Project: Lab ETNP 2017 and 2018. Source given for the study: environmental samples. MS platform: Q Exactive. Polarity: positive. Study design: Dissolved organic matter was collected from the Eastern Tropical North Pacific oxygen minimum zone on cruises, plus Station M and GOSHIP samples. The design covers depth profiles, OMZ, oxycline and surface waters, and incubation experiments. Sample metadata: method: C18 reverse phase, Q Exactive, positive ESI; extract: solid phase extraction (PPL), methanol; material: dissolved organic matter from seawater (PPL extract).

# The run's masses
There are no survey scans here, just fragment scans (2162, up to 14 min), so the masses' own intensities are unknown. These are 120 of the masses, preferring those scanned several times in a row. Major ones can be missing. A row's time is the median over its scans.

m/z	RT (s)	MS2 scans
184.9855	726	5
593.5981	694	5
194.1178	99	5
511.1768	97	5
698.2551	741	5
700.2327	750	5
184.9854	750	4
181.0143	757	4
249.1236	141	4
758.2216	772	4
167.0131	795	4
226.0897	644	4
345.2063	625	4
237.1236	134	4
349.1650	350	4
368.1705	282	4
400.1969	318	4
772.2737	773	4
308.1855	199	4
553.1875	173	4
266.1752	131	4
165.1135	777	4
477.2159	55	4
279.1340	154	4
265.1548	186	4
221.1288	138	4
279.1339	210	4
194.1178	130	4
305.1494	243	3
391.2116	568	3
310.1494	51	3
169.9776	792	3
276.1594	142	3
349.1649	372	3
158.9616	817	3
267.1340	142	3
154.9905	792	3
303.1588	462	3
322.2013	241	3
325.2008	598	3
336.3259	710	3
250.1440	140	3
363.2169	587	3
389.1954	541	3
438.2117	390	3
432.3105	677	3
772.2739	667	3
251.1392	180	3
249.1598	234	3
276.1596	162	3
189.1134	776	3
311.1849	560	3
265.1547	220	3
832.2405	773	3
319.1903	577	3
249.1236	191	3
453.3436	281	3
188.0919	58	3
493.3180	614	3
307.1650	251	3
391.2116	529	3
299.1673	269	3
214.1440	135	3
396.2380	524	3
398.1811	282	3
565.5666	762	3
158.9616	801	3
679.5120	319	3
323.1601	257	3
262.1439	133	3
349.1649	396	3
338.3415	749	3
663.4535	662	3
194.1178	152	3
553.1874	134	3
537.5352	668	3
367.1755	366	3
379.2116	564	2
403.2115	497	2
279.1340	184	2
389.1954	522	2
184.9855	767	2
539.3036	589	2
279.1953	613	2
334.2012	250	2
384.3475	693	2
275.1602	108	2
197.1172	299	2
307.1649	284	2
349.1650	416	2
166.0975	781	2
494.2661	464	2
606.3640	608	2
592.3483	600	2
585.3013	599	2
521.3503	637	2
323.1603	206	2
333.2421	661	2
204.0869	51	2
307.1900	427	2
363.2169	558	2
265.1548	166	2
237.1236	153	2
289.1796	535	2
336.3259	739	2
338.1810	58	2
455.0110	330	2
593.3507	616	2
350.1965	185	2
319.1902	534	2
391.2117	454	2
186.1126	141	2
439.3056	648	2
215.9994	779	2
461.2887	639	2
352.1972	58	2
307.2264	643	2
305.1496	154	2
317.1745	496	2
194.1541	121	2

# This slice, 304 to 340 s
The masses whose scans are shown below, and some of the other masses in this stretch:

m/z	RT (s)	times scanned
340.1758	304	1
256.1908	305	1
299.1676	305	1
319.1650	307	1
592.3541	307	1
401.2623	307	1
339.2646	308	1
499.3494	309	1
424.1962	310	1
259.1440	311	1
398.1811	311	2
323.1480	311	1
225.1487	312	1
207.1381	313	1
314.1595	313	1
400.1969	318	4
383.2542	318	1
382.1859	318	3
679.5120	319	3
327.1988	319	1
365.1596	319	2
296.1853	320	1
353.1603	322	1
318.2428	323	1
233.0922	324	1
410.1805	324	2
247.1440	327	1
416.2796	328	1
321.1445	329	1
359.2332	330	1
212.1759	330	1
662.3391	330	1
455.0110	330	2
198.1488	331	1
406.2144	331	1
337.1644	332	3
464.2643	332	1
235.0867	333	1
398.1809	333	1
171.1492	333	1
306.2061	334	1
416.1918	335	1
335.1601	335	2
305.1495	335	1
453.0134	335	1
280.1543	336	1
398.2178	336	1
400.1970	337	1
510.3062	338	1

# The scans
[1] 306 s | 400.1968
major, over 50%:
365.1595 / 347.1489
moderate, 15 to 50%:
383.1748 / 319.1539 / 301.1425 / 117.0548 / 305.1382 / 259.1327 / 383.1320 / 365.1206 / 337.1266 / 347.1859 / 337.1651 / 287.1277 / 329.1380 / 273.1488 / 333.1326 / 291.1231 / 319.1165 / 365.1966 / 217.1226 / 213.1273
C19H30NO8+; most likely C19H26O8 as [M+NH4]+. No structure assigned. A better scan would help confirm this. Confidence 0.92.
Assigned peaks:
  m/z 117.0548 C5H9O3+
  m/z 213.1273 C15H17O+
  m/z 217.1226 C14H17O2+
  m/z 259.1327 C16H19O3+
  m/z 273.1488 C17H21O3+
  m/z 287.1277 C17H19O4+
  m/z 291.1231 C16H19O5+
  m/z 301.1425 C18H21O4+
  m/z 305.1382 C17H21O5+
  m/z 319.1165 C17H19O6+
  m/z 319.1539 C18H23O5+
  m/z 329.1380 C19H21O5+
  m/z 333.1326 C18H21O6+
  m/z 337.1266 C17H21O7+
  m/z 337.1651 C18H25O6+
  m/z 347.1489 C19H23O6+
  m/z 365.1595 C19H25O7+

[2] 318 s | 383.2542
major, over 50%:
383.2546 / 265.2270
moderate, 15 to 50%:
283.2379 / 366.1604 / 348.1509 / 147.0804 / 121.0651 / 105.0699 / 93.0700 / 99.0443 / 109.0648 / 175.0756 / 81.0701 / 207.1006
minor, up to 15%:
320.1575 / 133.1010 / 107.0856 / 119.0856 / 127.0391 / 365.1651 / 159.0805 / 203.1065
C20H35N2O5+; most likely C20H34N2O5 as [M+H]+. No structure assigned. A better scan would help confirm this. Confidence 0.84.
Assigned peaks:
  m/z 81.0701 C6H9+
  m/z 93.0700 C7H9+
  m/z 99.0443 C5H7O2+
  m/z 105.0699 C8H9+
  m/z 107.0856 C8H11+
  m/z 109.0648 C7H9O+
  m/z 119.0856 C9H11+
  m/z 121.0651 C8H9O+
  m/z 127.0391 C6H7O3+
  m/z 147.0804 C10H11O+
  m/z 159.0805 C11H11O+
  m/z 175.0756 C11H11O2+
  m/z 203.1065 C13H15O2+
  m/z 207.1006 C12H15O3+
  m/z 265.2270 C16H29N2O+
  m/z 283.2379 C16H31N2O2+
  m/z 383.2546 C20H35N2O5+ (precursor)

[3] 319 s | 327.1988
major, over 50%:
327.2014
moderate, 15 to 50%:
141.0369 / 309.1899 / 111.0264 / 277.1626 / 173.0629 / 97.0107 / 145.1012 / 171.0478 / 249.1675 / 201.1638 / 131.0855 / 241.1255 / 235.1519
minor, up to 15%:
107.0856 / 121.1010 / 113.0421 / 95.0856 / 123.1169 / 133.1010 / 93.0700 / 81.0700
By mass alone: 123.1169 C9H15+, 107.0856 C8H11+, 95.0856 C7H11+, 93.0700 C7H9+, 81.0700 C6H9+.

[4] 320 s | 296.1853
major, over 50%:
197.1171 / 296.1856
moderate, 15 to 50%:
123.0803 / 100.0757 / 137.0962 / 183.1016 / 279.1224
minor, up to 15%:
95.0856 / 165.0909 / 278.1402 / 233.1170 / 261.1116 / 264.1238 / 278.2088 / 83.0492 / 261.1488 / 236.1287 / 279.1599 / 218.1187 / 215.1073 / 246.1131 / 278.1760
Composition C16H26NO4+; not identified further. Confidence 0.98.
Assigned peaks:
  m/z 83.0492 C5H7O+
  m/z 95.0856 C7H11+
  m/z 100.0757 C5H10NO+
  m/z 123.0803 C8H11O+
  m/z 137.0962 C9H13O+
  m/z 165.0909 C10H13O2+
  m/z 183.1016 C10H15O3+
  m/z 197.1171 C11H17O3+
  m/z 233.1170 C14H17O3+
  m/z 296.1856 C16H26NO4+ (precursor)

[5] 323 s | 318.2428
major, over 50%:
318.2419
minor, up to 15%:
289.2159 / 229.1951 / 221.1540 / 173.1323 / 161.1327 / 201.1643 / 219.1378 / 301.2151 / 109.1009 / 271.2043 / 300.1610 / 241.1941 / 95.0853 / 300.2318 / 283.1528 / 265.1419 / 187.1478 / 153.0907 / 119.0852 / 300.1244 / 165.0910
C20H32NO2+; most likely C20H31NO2 as [M+H]+. No structure assigned. Confidence 0.79.
Assigned peaks:
  m/z 95.0853 C7H11+
  m/z 109.1009 C8H13+
  m/z 119.0852 C9H11+
  m/z 153.0907 C9H13O2+
  m/z 161.1327 C12H17+
  m/z 165.0910 C10H13O2+
  m/z 173.1323 C13H17+
  m/z 187.1478 C14H19+
  m/z 201.1643 C15H21+
  m/z 219.1378 C14H19O2+
  m/z 221.1540 C14H21O2+
  m/z 229.1951 C17H25+
  m/z 241.1941 C18H25+
  m/z 271.2043 C19H27O+
  m/z 289.2159 C19H29O2+
  m/z 300.2318 C20H30NO+
  m/z 301.2151 C20H29O2+
  m/z 318.2419 C20H32NO2+ (precursor)

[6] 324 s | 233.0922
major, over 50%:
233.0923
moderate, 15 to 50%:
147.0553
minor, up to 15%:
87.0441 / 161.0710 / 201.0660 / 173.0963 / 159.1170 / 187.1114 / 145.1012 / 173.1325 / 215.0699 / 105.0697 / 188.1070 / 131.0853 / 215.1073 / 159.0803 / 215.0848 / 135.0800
C12H13N2O3+; most likely C12H12N2O3 as [M+H]+. No structure assigned. Confidence 0.97.
Assigned peaks:
  m/z 87.0441 C4H7O2+
  m/z 147.0553 C8H7N2O+
  m/z 161.0710 C9H9N2O+
  m/z 201.0660 C11H9N2O2+
  m/z 233.0923 C12H13N2O3+ (precursor)
Structure candidates for C12H12N2O3 [M+H]+, most likely first:
  23% methyl 3-(4-oxoquinazolin-3-yl)propanoate, COC(=O)CCn1cnc2ccccc2c1=O
  77% something else

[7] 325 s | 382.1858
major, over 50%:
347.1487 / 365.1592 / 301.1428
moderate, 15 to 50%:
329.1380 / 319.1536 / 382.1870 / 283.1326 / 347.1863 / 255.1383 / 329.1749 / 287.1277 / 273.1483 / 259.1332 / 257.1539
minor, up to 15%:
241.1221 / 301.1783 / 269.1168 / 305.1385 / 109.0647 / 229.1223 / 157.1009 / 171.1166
Composition C19H28NO7+; not identified further. Confidence 1.00.
Assigned peaks:
  m/z 109.0647 C7H9O+
  m/z 157.1009 C12H13+
  m/z 171.1166 C13H15+
  m/z 229.1223 C15H17O2+
  m/z 241.1221 C16H17O2+
  m/z 255.1383 C17H19O2+
  m/z 257.1539 C17H21O2+
  m/z 259.1332 C16H19O3+
  m/z 269.1168 C17H17O3+
  m/z 273.1483 C17H21O3+
  m/z 283.1326 C18H19O3+
  m/z 287.1277 C17H19O4+
  m/z 301.1428 C18H21O4+
  m/z 305.1385 C17H21O5+
  m/z 319.1536 C18H23O5+
  m/z 329.1380 C19H21O5+
  m/z 347.1487 C19H23O6+
  m/z 365.1592 C19H25O7+
  m/z 382.1870 C19H28NO7+ (precursor)

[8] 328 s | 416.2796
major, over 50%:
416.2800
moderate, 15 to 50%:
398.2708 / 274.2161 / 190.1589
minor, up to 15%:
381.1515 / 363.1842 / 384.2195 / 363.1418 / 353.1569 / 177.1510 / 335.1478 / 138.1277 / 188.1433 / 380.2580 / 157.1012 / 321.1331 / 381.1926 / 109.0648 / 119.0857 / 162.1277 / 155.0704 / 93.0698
C25H38NO4+; most likely C25H37NO4 as [M+H]+. No structure assigned. Confidence 0.77.
Assigned peaks:
  m/z 93.0698 C7H9+
  m/z 109.0648 C7H9O+
  m/z 119.0857 C9H11+
  m/z 138.1277 C9H16N+
  m/z 155.0704 C8H11O3+
  m/z 157.1012 C12H13+
  m/z 162.1277 C11H16N+
  m/z 177.1510 C12H19N+•
  m/z 188.1433 C13H18N+
  m/z 190.1589 C13H20N+
  m/z 274.2161 C18H28NO+
  m/z 380.2580 C25H34NO2+
  m/z 398.2708 C25H36NO3+
  m/z 416.2800 C25H38NO4+ (precursor)
Structure candidates for C25H37NO4 [M+H]+, most likely first:
  9% Phomacin C, CC1=CC2C=C(C)C(C)C3C(CC(C)C)NC(=O)C23C(=O)C=CC(O)CC(CO)C1
  4% Cytochrysin B, CC1=CC2C=C(C)C(C)C3C(CC(C)C)NC(=O)C23OC(=O)C=CC(O)CC(C)C1
  87% something else

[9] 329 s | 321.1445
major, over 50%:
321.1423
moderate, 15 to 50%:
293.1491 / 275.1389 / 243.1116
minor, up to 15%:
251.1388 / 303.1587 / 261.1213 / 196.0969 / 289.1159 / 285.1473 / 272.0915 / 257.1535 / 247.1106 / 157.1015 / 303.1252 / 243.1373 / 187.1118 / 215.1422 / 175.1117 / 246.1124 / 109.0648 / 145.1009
Losses from the precursor: CO to 293.1491, CH2O2 to 275.1389. Formula candidates: C16H21N2O5+, score 0.81. Top candidate: [M+H]+ of C16H20N2O5. Assuming C16H21N2O5+: assigned product ions: 293.1491 C15H21N2O4+, 275.1389 C15H19N2O3+, 272.0915 C15H14NO4+, 251.1388 C13H19N2O3+, 246.1124 C14H16NO3+, 243.1116 C14H15N2O2+, 215.1422 C15H19O+, 196.0969 C10H14NO3+, 187.1118 C13H15O+, 175.1117 C12H15O+, 157.1015 C12H13+, 109.0648 C7H9O+.

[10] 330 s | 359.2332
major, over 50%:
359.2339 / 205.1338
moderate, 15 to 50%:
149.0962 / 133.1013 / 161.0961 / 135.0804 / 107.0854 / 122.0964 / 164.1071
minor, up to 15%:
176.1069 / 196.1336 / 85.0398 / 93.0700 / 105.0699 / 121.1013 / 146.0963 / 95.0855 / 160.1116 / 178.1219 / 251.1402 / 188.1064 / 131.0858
C21H31N2O3+; most likely C21H30N2O3 as [M+H]+. No structure assigned. Confidence 0.82.
Assigned peaks:
  m/z 85.0398 C3H5N2O+
  m/z 93.0700 C7H9+
  m/z 95.0855 C7H11+
  m/z 105.0699 C8H9+
  m/z 107.0854 C8H11+
  m/z 122.0964 C8H12N+
  m/z 131.0858 C10H11+
  m/z 146.0963 C10H12N+
  m/z 149.0962 C10H13O+
  m/z 160.1116 C11H14N+
  m/z 161.0961 C11H13O+
  m/z 164.1071 C10H14NO+
  m/z 176.1069 C11H14NO+
  m/z 178.1219 C11H16NO+
  m/z 188.1064 C12H14NO+
  m/z 196.1336 C11H18NO2+
  m/z 205.1338 C12H17N2O+
  m/z 251.1402 C13H19N2O3+
  m/z 359.2339 C21H31N2O3+ (precursor)

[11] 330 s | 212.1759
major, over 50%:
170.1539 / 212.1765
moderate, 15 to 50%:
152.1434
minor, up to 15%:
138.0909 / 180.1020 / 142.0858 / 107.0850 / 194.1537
C11H22N3O+; most likely C11H21N3O as [M+H]+. No structure assigned. Confidence 0.81.
Assigned peaks:
  m/z 152.1434 C10H18N+
  m/z 170.1539 C10H20NO+
  m/z 212.1765 C11H22N3O+ (precursor)

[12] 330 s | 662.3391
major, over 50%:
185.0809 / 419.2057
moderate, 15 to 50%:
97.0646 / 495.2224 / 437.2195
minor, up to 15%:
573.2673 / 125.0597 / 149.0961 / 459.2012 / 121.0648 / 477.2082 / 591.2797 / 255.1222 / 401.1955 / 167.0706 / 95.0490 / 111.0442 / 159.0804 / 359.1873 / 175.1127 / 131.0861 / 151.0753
By mass alone: 149.0961 C10H13O+, 131.0861 C10H11+, 125.0597 C7H9O2+, 121.0648 C8H9O+, 111.0442 C6H7O2+.

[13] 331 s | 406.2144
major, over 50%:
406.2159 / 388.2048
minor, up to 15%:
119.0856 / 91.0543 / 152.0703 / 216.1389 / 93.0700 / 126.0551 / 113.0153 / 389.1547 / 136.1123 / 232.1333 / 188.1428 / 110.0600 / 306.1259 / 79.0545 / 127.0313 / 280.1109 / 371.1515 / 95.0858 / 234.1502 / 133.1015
C23H33ClNO3+; most likely C23H32ClNO3 as [M+H]+. No structure assigned. Confidence 0.90.
Assigned peaks:
  m/z 79.0545 C6H7+
  m/z 91.0543 C7H7+
  m/z 93.0700 C7H9+
  m/z 95.0858 C7H11+
  m/z 110.0600 C6H8NO+
  m/z 113.0153 C6H6Cl+
  m/z 119.0856 C9H11+
  m/z 126.0551 C6H8NO2+
  m/z 127.0313 C7H8Cl+
  m/z 136.1123 C9H14N+
  m/z 152.0703 C8H10NO2+
  m/z 188.1428 C13H18N+
  m/z 216.1389 C14H18NO+
  m/z 232.1333 C14H18NO2+
  m/z 280.1109 C15H19ClNO2+
  m/z 306.1259 C17H21ClNO2+
  m/z 388.2048 C23H31ClNO2+
  m/z 406.2159 C23H33ClNO3+ (precursor)
Structure candidates for C23H32ClNO3 [M+H]+, most likely first:
  19% halichlorine, CC1C=CC(O)C=C(Cl)CCOC(=O)C2=CCC3CCCC4(CCCC14)N3C2
  81% something else

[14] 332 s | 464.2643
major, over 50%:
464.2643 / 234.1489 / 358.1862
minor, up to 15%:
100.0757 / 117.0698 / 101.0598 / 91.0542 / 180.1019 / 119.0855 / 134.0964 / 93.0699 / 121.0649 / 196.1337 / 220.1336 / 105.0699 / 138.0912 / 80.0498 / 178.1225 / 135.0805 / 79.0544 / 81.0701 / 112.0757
Composition C25H38NO7+; not identified further. Confidence 0.93.
Assigned peaks:
  m/z 80.0498 C5H6N+
  m/z 91.0542 C7H7+
  m/z 93.0699 C7H9+
  m/z 100.0757 C5H10NO+
  m/z 101.0598 C5H9O2+
  m/z 105.0699 C8H9+
  m/z 117.0698 C9H9+
  m/z 119.0855 C9H11+
  m/z 121.0649 C8H9O+
  m/z 134.0964 C9H12N+
  m/z 138.0912 C8H12NO+
  m/z 178.1225 C11H16NO+
  m/z 180.1019 C10H14NO2+
  m/z 196.1337 C11H18NO2+
  m/z 220.1336 C13H18NO2+
  m/z 234.1489 C14H20NO2+
  m/z 358.1862 C17H28NO7+
  m/z 464.2643 C25H38NO7+ (precursor)

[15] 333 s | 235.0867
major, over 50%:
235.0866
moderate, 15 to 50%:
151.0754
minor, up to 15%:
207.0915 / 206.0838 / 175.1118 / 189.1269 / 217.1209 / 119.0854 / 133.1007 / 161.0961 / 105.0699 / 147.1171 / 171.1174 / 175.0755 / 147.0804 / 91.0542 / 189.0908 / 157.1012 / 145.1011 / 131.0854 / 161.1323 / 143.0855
C15H11N2O+; most likely C15H10N2O as [M+H]+. No structure assigned.

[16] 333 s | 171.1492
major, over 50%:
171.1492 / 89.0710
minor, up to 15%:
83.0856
C9H19N2O+; most likely C9H18N2O as [M+H]+. No structure assigned. Confidence 0.93.
Assigned peaks:
  m/z 83.0856 C6H11+
  m/z 89.0710 C3H9N2O+
  m/z 171.1492 C9H19N2O+ (precursor)
Structure candidates for C9H18N2O [M+H]+, most likely first:
  8% 2-amino-N-cyclohexylpropanamide, CC(N)C(=O)NC1CCCCC1
  4% 2-(methylamino)-N-(1-methylcyclopentyl)acetamide, CNCC(=O)NC1(C)CCCC1
  4% 1-Cyclohexyl-3-ethylurea, CCNC(=O)NC1CCCCC1
  84% something else

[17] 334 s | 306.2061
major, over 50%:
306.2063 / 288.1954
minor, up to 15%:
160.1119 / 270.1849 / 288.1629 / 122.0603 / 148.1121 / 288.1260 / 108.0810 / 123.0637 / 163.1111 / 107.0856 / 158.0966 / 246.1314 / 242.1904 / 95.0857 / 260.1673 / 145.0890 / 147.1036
C18H28NO3+; most likely C18H27NO3 as [M+H]+. No structure assigned. Confidence 0.86.
Assigned peaks:
  m/z 107.0856 C8H11+
  m/z 108.0810 C7H10N+
  m/z 122.0603 C7H8NO+
  m/z 148.1121 C10H14N+
  m/z 160.1119 C11H14N+
  m/z 163.1111 C11H15O+
  m/z 270.1849 C18H24NO+
  m/z 288.1954 C18H26NO2+
  m/z 306.2063 C18H28NO3+ (precursor)

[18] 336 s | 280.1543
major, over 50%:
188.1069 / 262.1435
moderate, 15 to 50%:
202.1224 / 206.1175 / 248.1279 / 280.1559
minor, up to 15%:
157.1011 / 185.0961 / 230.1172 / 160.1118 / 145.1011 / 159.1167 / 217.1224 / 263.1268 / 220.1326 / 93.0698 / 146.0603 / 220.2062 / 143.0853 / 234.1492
Composition C15H22NO4+; not identified further. Confidence 1.00.
Assigned peaks:
  m/z 157.1011 C12H13+
  m/z 159.1167 C12H15+
  m/z 160.1118 C11H14N+
  m/z 185.0961 C13H13O+
  m/z 188.1069 C12H14NO+
  m/z 202.1224 C13H16NO+
  m/z 206.1175 C12H16NO2+
  m/z 230.1172 C14H16NO2+
  m/z 248.1279 C14H18NO3+
  m/z 262.1435 C15H20NO3+
  m/z 280.1559 C15H22NO4+ (precursor)

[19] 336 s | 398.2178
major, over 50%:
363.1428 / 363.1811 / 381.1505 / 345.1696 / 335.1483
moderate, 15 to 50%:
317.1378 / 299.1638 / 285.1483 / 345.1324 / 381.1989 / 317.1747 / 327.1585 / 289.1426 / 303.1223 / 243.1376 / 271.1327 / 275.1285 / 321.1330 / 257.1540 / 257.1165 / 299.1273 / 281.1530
C20H32NO7+; most likely C20H28O7 as [M+NH4]+. No structure assigned. Confidence 0.96.
Assigned peaks:
  m/z 257.1540 C17H21O2+
  m/z 271.1327 C17H19O3+
  m/z 281.1530 C19H21O2+
  m/z 285.1483 C18H21O3+
  m/z 289.1426 C17H21O4+
  m/z 299.1273 C18H19O4+
  m/z 299.1638 C19H23O3+
  m/z 303.1223 C17H19O5+
  m/z 317.1378 C18H21O5+
  m/z 317.1747 C19H25O4+
  m/z 321.1330 C17H21O6+
  m/z 327.1585 C20H23O4+
  m/z 335.1483 C18H23O6+
  m/z 345.1696 C20H25O5+
  m/z 363.1811 C20H27O6+

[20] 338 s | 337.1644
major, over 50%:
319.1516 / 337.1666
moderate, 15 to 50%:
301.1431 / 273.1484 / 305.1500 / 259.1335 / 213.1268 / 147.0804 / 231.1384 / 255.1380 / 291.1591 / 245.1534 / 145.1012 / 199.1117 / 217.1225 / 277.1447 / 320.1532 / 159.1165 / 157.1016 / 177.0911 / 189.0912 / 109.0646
Losses from the precursor: 2 H2O to 301.1431, CH2O2 to 291.1591, CH2O2 + H2O to 273.1484, C6H12O6 to 157.1016. By mass alone: 159.1165 C12H15+, 157.1016 C12H13+.

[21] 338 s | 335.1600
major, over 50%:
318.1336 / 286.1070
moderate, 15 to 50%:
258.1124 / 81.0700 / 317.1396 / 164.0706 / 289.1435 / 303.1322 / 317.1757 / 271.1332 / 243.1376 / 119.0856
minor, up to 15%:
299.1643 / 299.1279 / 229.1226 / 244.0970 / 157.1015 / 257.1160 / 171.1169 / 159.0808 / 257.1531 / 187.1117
Losses from the precursor: NH3 to 318.1336, C3H9NO2 to 244.0970. Formula candidates: C17H23N2O5+, score 0.87. Assuming C17H23N2O5+: fragments: 318.1336 C17H20NO5+, 286.1070 C16H16NO4+, 258.1124 C15H16NO3+, 257.1160 C16H17O3+, 244.0970 C14H14NO3+, 243.1376 C16H19O2+, 229.1226 C15H17O2+, 187.1117 C13H15O+, 171.1169 C13H15+, 164.0706 C9H10NO2+, 159.0808 C11H11O+, 157.1015 C12H13+, 119.0856 C9H11+, 81.0700 C6H9+.

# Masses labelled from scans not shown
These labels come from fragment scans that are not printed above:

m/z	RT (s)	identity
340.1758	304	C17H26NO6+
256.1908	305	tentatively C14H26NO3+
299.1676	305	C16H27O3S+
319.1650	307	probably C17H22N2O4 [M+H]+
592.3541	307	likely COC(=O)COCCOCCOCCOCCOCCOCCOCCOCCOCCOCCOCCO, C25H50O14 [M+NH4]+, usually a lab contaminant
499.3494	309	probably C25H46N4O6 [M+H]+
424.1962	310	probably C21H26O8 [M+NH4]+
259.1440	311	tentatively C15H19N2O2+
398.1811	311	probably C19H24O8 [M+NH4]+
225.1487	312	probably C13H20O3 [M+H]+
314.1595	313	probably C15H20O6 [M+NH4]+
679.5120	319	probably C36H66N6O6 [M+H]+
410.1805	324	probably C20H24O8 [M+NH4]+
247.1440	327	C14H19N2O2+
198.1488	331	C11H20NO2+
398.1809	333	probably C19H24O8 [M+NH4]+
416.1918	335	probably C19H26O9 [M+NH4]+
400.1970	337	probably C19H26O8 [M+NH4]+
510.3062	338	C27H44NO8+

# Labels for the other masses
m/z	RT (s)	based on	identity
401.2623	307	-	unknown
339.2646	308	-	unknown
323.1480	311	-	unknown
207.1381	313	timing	probably [M+H-H2O]+ of the molecule that gives 225.1487 (C13H20O3)
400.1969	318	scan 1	probably C19H26O8 [M+NH4]+
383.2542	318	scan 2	probably C20H34N2O5 [M+H]+
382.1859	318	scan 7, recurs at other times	C19H28NO7+ (perhaps background, or a peak's tail)
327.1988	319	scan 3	unknown
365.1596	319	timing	probably [M+H-H2O]+ of the molecule that gives 400.1969 (C19H26O8)
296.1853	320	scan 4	C16H26NO4+
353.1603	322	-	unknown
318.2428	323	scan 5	probably C20H31NO2 [M+H]+
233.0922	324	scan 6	probably C12H12N2O3 [M+H]+
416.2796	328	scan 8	probably C25H37NO4 [M+H]+
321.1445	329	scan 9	unknown
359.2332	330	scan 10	probably C21H30N2O3 [M+H]+
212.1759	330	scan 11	probably C11H21N3O [M+H]+
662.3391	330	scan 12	unknown
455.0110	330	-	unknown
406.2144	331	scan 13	probably C23H32ClNO3 [M+H]+
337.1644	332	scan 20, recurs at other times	unknown (perhaps background, or a peak's tail)
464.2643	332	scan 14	C25H38NO7+
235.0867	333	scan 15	probably C15H10N2O [M+H]+
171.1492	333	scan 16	probably C9H18N2O [M+H]+
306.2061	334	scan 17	probably C18H27NO3 [M+H]+
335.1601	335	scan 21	unknown
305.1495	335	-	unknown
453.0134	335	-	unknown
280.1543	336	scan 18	C15H22NO4+
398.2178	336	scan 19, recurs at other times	probably C20H28O7 [M+NH4]+ (perhaps background, or a peak's tail)

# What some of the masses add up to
- At 312 s, 2 masses probably come from one molecule, C13H20O3: 225.1487 [M+H]+ and 207.1381 [M+H-H2O]+.
- At 318 s, 2 masses probably come from one molecule, C19H26O8: 400.1969 [M+NH4]+ and 365.1596 [M+H-H2O]+.